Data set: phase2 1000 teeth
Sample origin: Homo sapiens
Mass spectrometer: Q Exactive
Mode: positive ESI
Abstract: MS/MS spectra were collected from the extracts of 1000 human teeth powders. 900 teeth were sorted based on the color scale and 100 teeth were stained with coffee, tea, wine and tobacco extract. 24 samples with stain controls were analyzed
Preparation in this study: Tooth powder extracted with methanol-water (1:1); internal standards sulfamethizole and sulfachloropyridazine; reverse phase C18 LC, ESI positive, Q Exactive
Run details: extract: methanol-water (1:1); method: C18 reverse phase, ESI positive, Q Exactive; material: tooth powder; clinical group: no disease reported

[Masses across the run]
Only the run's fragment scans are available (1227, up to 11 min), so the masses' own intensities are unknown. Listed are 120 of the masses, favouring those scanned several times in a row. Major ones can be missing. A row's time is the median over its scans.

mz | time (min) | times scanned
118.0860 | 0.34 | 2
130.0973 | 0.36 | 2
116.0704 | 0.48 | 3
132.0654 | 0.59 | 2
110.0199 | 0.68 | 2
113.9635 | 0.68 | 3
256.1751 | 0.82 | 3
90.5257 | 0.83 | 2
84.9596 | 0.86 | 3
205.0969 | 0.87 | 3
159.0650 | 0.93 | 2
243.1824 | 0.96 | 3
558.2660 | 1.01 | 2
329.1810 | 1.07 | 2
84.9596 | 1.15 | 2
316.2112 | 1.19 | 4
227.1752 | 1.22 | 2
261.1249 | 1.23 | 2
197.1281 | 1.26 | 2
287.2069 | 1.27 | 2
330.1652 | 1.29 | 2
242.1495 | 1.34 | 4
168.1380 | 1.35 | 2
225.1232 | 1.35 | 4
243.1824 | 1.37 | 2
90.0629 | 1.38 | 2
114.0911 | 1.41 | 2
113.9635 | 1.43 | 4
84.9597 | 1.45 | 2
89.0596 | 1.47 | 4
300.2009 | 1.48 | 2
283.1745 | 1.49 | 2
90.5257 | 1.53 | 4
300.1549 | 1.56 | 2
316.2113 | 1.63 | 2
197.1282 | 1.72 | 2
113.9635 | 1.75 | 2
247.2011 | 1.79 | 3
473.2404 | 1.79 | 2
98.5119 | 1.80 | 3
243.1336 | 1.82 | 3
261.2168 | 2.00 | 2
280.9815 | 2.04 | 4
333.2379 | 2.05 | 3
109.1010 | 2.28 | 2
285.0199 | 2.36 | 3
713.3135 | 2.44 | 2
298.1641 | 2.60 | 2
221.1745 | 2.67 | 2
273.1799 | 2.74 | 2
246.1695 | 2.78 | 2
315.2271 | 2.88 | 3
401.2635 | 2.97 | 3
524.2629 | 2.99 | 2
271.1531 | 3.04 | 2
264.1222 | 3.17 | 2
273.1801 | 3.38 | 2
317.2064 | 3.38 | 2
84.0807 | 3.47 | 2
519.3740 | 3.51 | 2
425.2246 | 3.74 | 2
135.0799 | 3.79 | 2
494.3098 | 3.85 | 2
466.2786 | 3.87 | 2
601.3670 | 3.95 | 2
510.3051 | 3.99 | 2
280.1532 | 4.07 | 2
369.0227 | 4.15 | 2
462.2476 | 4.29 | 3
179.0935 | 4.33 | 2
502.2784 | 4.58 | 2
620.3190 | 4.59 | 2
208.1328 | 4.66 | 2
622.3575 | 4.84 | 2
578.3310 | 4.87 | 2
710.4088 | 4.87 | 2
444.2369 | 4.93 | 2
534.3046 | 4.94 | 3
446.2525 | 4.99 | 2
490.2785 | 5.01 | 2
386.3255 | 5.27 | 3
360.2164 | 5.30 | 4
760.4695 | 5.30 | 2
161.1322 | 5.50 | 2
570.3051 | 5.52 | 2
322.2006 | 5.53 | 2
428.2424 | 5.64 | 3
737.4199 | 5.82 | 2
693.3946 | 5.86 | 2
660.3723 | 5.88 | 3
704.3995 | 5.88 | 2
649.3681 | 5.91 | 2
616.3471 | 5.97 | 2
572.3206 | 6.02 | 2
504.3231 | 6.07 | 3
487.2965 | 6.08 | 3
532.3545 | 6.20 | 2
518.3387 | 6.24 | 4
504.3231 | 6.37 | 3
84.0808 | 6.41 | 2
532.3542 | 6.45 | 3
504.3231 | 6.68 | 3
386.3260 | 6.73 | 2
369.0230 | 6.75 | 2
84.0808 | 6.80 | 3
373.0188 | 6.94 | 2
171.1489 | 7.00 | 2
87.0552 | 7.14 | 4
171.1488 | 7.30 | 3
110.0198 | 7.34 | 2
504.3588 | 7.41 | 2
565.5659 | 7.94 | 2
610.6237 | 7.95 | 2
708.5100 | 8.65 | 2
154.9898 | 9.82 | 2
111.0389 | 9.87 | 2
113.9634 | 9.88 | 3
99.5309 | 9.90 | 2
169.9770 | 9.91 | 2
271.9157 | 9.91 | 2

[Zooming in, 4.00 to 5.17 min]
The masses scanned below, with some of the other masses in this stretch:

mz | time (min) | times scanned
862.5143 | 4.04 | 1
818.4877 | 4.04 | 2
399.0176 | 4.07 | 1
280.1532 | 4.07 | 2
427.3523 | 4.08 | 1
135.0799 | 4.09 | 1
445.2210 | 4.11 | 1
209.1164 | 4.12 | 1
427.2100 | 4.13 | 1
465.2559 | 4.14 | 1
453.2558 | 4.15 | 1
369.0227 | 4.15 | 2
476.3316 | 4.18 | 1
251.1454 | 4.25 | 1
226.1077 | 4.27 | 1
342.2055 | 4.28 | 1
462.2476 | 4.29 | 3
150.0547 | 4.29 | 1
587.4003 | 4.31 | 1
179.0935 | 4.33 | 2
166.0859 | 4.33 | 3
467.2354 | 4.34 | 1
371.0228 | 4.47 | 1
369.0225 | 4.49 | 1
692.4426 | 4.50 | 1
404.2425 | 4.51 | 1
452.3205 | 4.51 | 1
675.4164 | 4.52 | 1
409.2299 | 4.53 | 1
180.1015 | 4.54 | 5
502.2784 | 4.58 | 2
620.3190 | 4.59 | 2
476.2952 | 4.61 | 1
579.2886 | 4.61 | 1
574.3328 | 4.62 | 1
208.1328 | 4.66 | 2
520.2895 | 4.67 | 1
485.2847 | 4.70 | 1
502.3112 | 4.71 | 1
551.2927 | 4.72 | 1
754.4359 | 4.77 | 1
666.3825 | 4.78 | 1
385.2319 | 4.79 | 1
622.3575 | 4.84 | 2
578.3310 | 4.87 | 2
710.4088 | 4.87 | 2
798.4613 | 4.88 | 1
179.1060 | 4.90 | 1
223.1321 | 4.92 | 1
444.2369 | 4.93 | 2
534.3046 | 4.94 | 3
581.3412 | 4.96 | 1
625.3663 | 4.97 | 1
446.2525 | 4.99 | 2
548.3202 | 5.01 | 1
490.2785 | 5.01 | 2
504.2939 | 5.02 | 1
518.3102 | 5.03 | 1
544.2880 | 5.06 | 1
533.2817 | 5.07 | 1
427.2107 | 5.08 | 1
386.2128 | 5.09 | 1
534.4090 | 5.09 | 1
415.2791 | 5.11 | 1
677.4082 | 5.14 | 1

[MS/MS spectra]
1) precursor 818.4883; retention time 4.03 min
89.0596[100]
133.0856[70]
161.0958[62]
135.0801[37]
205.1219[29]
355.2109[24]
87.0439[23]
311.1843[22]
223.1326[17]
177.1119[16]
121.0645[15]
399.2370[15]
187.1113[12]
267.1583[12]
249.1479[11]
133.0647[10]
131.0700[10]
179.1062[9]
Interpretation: Ion formula probably C41H72NO15+.

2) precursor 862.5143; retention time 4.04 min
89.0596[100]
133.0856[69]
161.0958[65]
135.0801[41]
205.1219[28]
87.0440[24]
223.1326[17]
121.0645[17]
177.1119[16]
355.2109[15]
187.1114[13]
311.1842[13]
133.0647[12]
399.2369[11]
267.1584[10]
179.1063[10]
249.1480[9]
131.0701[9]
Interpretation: C43H76NO16+; most likely C43H72O16 as [M+NH4]+. No structure assigned.
Structure candidates for C43H72O16 [M+NH4]+, most likely first:
0.43 CC(C)(c1ccc(OCCOCCOCCOCCOCCOCCOCCO)cc1)c1ccc(OCCOCCOCCOCCOCCOCCOCCO)cc1
0.06 CC(C)(c1ccc(OCCOCCOCCOCCOCCOCCO)cc1)c1ccc(OCCOCCOCCOCCOCCOCCOCCOCCO)cc1 (in silico)
0.51 something else

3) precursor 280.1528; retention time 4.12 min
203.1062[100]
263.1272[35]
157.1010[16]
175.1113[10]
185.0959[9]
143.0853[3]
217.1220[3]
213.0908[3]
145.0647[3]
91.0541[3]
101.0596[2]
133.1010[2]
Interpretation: C15H22NO4+; most likely C15H18O4 as [M+NH4]+. No structure assigned.

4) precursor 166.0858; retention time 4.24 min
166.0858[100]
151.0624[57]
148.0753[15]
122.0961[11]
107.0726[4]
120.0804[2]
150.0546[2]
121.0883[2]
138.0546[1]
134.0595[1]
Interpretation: Peaks explained: 148.0753 C9H10NO+, 122.0961 C8H12N+, 120.0804 C8H10N+. Ion formula C9H12NO2+; adduct and structure open. Likely class: Benzene and substituted derivatives.

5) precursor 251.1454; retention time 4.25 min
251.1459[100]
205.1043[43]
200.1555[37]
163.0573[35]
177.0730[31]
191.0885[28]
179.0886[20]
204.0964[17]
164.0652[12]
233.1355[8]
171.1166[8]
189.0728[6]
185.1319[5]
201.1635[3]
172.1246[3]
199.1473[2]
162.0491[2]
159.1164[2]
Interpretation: Assigned ions: 205.1043 C13H17S+, 177.0730 C11H13S+, 163.0573 C10H11S+. Ion formula probably C15H23OS+.

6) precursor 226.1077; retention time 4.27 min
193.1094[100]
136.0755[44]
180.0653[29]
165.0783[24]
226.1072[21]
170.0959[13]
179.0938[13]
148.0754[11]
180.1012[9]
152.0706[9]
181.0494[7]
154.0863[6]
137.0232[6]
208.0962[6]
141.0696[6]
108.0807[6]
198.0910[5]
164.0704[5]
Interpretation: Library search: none. Formula candidates: C11H16NO4+, score 0.81. The first would be C11H15NO4 as [M+H]+. Under C11H16NO4+: fragment formulas: 181.0494 C9H9O4+, 180.1012 C10H14NO2+, 180.0653 C9H10NO3+, 152.0706 C8H10NO2+, 148.0754 C9H10NO+, 136.0755 C8H10NO+. Mass differences fit C2H6O to 180.0653.

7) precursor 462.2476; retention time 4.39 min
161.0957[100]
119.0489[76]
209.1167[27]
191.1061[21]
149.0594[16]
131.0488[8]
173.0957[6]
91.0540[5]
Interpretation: C25H36NO7+; most likely C25H32O7 as [M+NH4]+. No structure assigned.

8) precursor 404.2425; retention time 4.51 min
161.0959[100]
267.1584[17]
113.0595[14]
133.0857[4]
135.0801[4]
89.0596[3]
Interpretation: Ion formula probably C23H34NO5+. This ion alone may not settle the call.

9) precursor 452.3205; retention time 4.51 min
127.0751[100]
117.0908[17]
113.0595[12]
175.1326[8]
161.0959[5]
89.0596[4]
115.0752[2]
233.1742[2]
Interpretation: Peaks explained: 127.0751 C7H11O2+, 117.0908 C6H13O2+, 113.0595 C6H9O2+. C22H46NO8+; most likely C22H42O8 as [M+NH4]+. No structure assigned.
Structure candidates for C22H42O8 [M+NH4]+, most likely first:
0.21 C=C(C)C(=O)OCC(C)OCC(C)OCC(C)OCC(C)OCC(C)OCC(C)O
0.15 C=C(C)C(=O)OC(C)COC(C)COC(C)COC(C)COC(C)COC(C)CO
0.13 C=C(C)C(=O)OCCCOCCCOCCCOCCCOCCCOCCCO
0.51 something else

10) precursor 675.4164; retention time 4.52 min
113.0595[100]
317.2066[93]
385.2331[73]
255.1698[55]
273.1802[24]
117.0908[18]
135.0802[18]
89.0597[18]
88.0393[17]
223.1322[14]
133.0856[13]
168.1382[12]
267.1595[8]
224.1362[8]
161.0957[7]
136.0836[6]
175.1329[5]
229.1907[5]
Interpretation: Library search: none. No formula scored well. By mass alone: 135.0802 C9H11O+, 117.0908 C6H13O2+, 113.0595 C6H9O2+, 89.0597 C4H9O2+, 88.0393 C3H6NO2+. Often a marker: 89.0597 (polyethylene glycol unit); isomers are possible.

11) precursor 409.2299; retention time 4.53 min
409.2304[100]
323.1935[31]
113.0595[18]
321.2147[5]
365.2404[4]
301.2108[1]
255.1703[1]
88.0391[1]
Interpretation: Peaks explained: 365.2404 C18H34N2NaO4+, 323.1935 C15H28N2NaO4+, 321.2147 C16H30N2NaO3+, 301.2108 C15H29N2O4+, 113.0595 C6H9O2+. C19H34N2NaO6+; most likely C19H34N2O6 as [M+Na]+. No structure assigned.

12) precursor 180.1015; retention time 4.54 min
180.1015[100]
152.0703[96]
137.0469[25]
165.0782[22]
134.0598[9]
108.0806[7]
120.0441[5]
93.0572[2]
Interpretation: Ion formula C10H14NO2+; adduct and structure open.

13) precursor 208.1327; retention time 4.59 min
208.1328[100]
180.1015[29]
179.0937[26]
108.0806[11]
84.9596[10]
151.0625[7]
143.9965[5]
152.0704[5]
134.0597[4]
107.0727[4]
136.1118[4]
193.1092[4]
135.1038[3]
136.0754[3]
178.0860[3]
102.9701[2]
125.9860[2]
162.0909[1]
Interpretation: Assigned ions: 180.1015 C10H14NO2+, 178.0860 C10H12NO2+, 162.0909 C10H12NO+, 136.1118 C9H14N+, 134.0597 C8H8NO+. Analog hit: m-Cumenyl methylcarbamate | CNC(=O)Oc1cccc(C(C)C)c1 | [M+H]+ | delta +14.0157 | +CH2. Formula C12H17NO2, [M+H]+. Treat the relationship as a lead only.

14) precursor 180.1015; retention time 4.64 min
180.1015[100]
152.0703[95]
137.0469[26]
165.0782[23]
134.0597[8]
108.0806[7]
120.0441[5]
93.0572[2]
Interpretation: Fragment formulas: 152.0703 C8H10NO2+, 134.0597 C8H8NO+, 120.0441 C7H6NO+, 108.0806 C7H10N+. Ion formula C10H14NO2+; adduct and structure open. Likely class: Benzene and substituted derivatives.

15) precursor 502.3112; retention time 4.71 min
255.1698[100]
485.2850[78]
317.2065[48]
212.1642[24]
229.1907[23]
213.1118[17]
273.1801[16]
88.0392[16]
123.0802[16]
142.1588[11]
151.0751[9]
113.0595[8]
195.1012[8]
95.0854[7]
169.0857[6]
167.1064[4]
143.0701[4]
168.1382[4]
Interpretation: Ion formula C24H44N3O8+; adduct and structure open.

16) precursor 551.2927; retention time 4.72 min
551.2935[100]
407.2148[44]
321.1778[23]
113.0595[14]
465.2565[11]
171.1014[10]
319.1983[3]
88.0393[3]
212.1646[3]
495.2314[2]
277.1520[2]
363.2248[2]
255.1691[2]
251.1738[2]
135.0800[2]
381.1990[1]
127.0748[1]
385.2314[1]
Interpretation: C26H44N2NaO9+; most likely C26H44N2O9 as [M+Na]+. No structure assigned.

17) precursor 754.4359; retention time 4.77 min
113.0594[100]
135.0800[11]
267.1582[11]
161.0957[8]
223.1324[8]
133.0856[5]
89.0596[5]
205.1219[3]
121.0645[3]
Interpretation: C39H64NO13+; most likely C39H60O13 as [M+NH4]+. No structure assigned.
Structure candidates for C39H60O13 [M+NH4]+, most likely first:
0.17 C=C(C)C(=O)OCCOCCOCCOc1ccc(C(C)(C)c2ccc(OCCOCCOCCOCCOCCOCCOCCO)cc2)cc1 (in silico)
0.83 something else

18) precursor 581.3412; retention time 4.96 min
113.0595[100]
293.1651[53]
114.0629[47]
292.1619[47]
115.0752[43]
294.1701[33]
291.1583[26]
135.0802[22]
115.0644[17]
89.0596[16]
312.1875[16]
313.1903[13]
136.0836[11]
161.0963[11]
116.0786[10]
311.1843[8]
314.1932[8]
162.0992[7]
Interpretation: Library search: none. No formula scored well. By mass alone: 135.0802 C9H11O+, 115.0752 C6H11O2+, 113.0595 C6H9O2+, 89.0596 C4H9O2+. Often a marker: 89.0596 (polyethylene glycol unit); isomers are possible.

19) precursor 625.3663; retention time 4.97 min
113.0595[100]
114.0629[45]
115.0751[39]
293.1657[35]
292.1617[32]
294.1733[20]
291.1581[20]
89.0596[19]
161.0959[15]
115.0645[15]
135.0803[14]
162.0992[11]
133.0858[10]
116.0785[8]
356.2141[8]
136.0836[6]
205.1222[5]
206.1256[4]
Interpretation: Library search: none. No formula scored well. By mass alone: 135.0803 C9H11O+, 133.0858 C6H13O3+, 115.0751 C6H11O2+, 113.0595 C6H9O2+, 89.0596 C4H9O2+. Often a marker: 89.0596 (polyethylene glycol unit); isomers are possible.

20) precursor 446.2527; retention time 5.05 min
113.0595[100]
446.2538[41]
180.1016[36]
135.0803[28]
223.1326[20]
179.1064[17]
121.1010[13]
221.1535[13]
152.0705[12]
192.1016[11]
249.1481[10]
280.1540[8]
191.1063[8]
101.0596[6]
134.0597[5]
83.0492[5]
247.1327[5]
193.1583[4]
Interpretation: C25H36NO6+; most likely C25H35NO6 as [M+H]+. No structure assigned.

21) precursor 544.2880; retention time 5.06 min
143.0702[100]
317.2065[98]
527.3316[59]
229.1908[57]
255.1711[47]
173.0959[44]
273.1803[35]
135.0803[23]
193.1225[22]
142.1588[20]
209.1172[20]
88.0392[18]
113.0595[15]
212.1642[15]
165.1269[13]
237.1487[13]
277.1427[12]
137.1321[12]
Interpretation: Ion formula probably C30H42NO8+. A better scan would help confirm this.

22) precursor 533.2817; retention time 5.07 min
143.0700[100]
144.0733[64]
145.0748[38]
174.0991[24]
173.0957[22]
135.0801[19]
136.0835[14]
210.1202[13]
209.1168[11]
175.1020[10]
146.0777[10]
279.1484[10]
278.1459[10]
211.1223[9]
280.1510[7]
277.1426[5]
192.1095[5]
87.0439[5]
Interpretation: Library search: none. No formula scored well. By mass alone: 143.0700 C7H11O3+, 135.0801 C9H11O+.

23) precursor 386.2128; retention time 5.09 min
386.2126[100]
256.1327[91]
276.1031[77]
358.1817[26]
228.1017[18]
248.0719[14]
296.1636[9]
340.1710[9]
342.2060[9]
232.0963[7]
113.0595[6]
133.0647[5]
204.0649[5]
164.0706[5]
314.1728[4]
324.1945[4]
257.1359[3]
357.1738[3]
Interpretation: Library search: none. No formula scored well. Mass differences fit C2H4 to 358.1817. By mass alone: 113.0595 C6H9O2+.

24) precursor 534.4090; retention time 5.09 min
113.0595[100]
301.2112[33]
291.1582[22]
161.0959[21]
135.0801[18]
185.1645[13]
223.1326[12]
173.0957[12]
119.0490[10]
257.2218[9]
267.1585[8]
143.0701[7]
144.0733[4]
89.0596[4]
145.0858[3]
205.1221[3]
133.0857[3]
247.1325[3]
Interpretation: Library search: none. No formula scored well. By mass alone: 143.0701 C7H11O3+, 135.0801 C9H11O+, 113.0595 C6H9O2+.

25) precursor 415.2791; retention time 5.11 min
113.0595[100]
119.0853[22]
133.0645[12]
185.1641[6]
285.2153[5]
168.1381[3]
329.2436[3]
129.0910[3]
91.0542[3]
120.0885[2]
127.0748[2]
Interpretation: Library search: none. Formula candidates: C21H39N2O6+, score 0.79. The first would be C21H38N2O6 as [M+H]+. By mass alone: 119.0853 C9H11+, 113.0595 C6H9O2+.

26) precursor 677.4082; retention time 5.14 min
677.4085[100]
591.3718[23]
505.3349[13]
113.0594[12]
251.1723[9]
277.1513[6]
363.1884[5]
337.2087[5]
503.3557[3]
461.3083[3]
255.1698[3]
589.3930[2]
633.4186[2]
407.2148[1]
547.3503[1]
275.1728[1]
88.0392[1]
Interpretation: Fragment formulas: 591.3718 C29H52N4NaO7+, 363.1884 C17H28N2NaO5+, 251.1723 C12H24N2NaO2+, 113.0594 C6H9O2+. Ion formula probably C33H58N4NaO9+.

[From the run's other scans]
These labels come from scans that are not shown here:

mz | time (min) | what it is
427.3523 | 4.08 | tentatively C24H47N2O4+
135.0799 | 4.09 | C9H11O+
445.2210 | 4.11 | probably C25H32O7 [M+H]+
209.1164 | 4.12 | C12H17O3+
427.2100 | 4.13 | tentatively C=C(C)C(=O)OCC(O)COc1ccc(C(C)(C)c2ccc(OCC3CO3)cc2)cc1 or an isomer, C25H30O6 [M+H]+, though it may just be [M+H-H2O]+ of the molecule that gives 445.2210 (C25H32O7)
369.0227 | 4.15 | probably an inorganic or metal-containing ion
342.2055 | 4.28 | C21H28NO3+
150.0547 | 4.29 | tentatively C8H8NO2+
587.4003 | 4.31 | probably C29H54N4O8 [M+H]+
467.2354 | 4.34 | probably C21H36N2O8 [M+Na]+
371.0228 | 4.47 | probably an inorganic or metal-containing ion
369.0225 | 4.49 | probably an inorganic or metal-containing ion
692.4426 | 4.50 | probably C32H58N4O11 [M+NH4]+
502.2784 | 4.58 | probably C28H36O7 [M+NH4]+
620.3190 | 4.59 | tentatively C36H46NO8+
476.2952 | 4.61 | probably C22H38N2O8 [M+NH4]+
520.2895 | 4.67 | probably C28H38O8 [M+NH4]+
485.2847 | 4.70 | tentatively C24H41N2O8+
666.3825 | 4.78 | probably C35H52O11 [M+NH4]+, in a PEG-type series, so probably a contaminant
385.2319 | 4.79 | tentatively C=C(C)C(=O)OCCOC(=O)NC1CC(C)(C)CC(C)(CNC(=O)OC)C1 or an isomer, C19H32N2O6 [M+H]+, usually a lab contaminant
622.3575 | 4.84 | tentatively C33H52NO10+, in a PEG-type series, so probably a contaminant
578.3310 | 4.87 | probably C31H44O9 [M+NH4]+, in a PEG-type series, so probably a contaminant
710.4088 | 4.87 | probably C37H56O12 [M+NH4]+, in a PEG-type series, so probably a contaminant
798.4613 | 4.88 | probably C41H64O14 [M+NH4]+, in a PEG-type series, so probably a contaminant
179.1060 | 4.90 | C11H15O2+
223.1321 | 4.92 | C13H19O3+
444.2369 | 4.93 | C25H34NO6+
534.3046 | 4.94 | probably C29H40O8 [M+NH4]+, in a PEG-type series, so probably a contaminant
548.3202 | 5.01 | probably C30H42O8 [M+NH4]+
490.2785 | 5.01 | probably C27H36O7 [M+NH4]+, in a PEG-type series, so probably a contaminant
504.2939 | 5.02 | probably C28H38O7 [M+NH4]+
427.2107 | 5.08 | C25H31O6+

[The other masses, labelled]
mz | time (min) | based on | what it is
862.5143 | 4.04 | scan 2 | probably C43H72O16 [M+NH4]+, in a PEG-type series, so probably a contaminant
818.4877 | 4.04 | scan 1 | tentatively C41H72NO15+, in a PEG-type series, so probably a contaminant
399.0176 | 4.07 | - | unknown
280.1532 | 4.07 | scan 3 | probably C15H18O4 [M+NH4]+
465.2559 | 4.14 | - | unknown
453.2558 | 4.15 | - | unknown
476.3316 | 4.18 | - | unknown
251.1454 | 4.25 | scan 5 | tentatively C15H23OS+
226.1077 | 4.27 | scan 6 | unknown
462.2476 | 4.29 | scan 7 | probably C25H32O7 [M+NH4]+
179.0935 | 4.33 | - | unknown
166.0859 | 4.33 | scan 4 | C9H12NO2+
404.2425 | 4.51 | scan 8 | tentatively C23H34NO5+
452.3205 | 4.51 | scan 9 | probably C22H42O8 [M+NH4]+
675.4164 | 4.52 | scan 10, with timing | probably [M+H]+ of the molecule that gives 692.4426 (C32H58N4O11)
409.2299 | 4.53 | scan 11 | probably C19H34N2O6 [M+Na]+
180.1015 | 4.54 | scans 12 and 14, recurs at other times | C10H14NO2+ (perhaps background, or a peak's tail)
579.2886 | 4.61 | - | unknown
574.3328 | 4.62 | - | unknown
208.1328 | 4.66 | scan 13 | probably C12H17NO2 [M+H]+
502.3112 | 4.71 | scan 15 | C24H44N3O8+
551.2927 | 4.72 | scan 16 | probably C26H44N2O9 [M+Na]+
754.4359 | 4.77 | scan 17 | probably C39H60O13 [M+NH4]+, in a PEG-type series, so probably a contaminant
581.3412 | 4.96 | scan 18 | unknown
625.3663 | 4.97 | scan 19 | unknown
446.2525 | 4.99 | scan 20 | probably C25H35NO6 [M+H]+, in a PEG-type series, so probably a contaminant
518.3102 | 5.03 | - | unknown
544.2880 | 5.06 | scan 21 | tentatively C30H42NO8+
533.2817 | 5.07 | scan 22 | unknown
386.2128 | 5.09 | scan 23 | unknown
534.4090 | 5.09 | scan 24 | unknown
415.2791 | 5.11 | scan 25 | unknown
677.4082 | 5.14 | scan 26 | tentatively C33H58N4NaO9+

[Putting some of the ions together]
- At 4.50 min, 2 masses probably come from one molecule, C32H58N4O11: 692.4426 [M+NH4]+ and 675.4164 [M+H]+.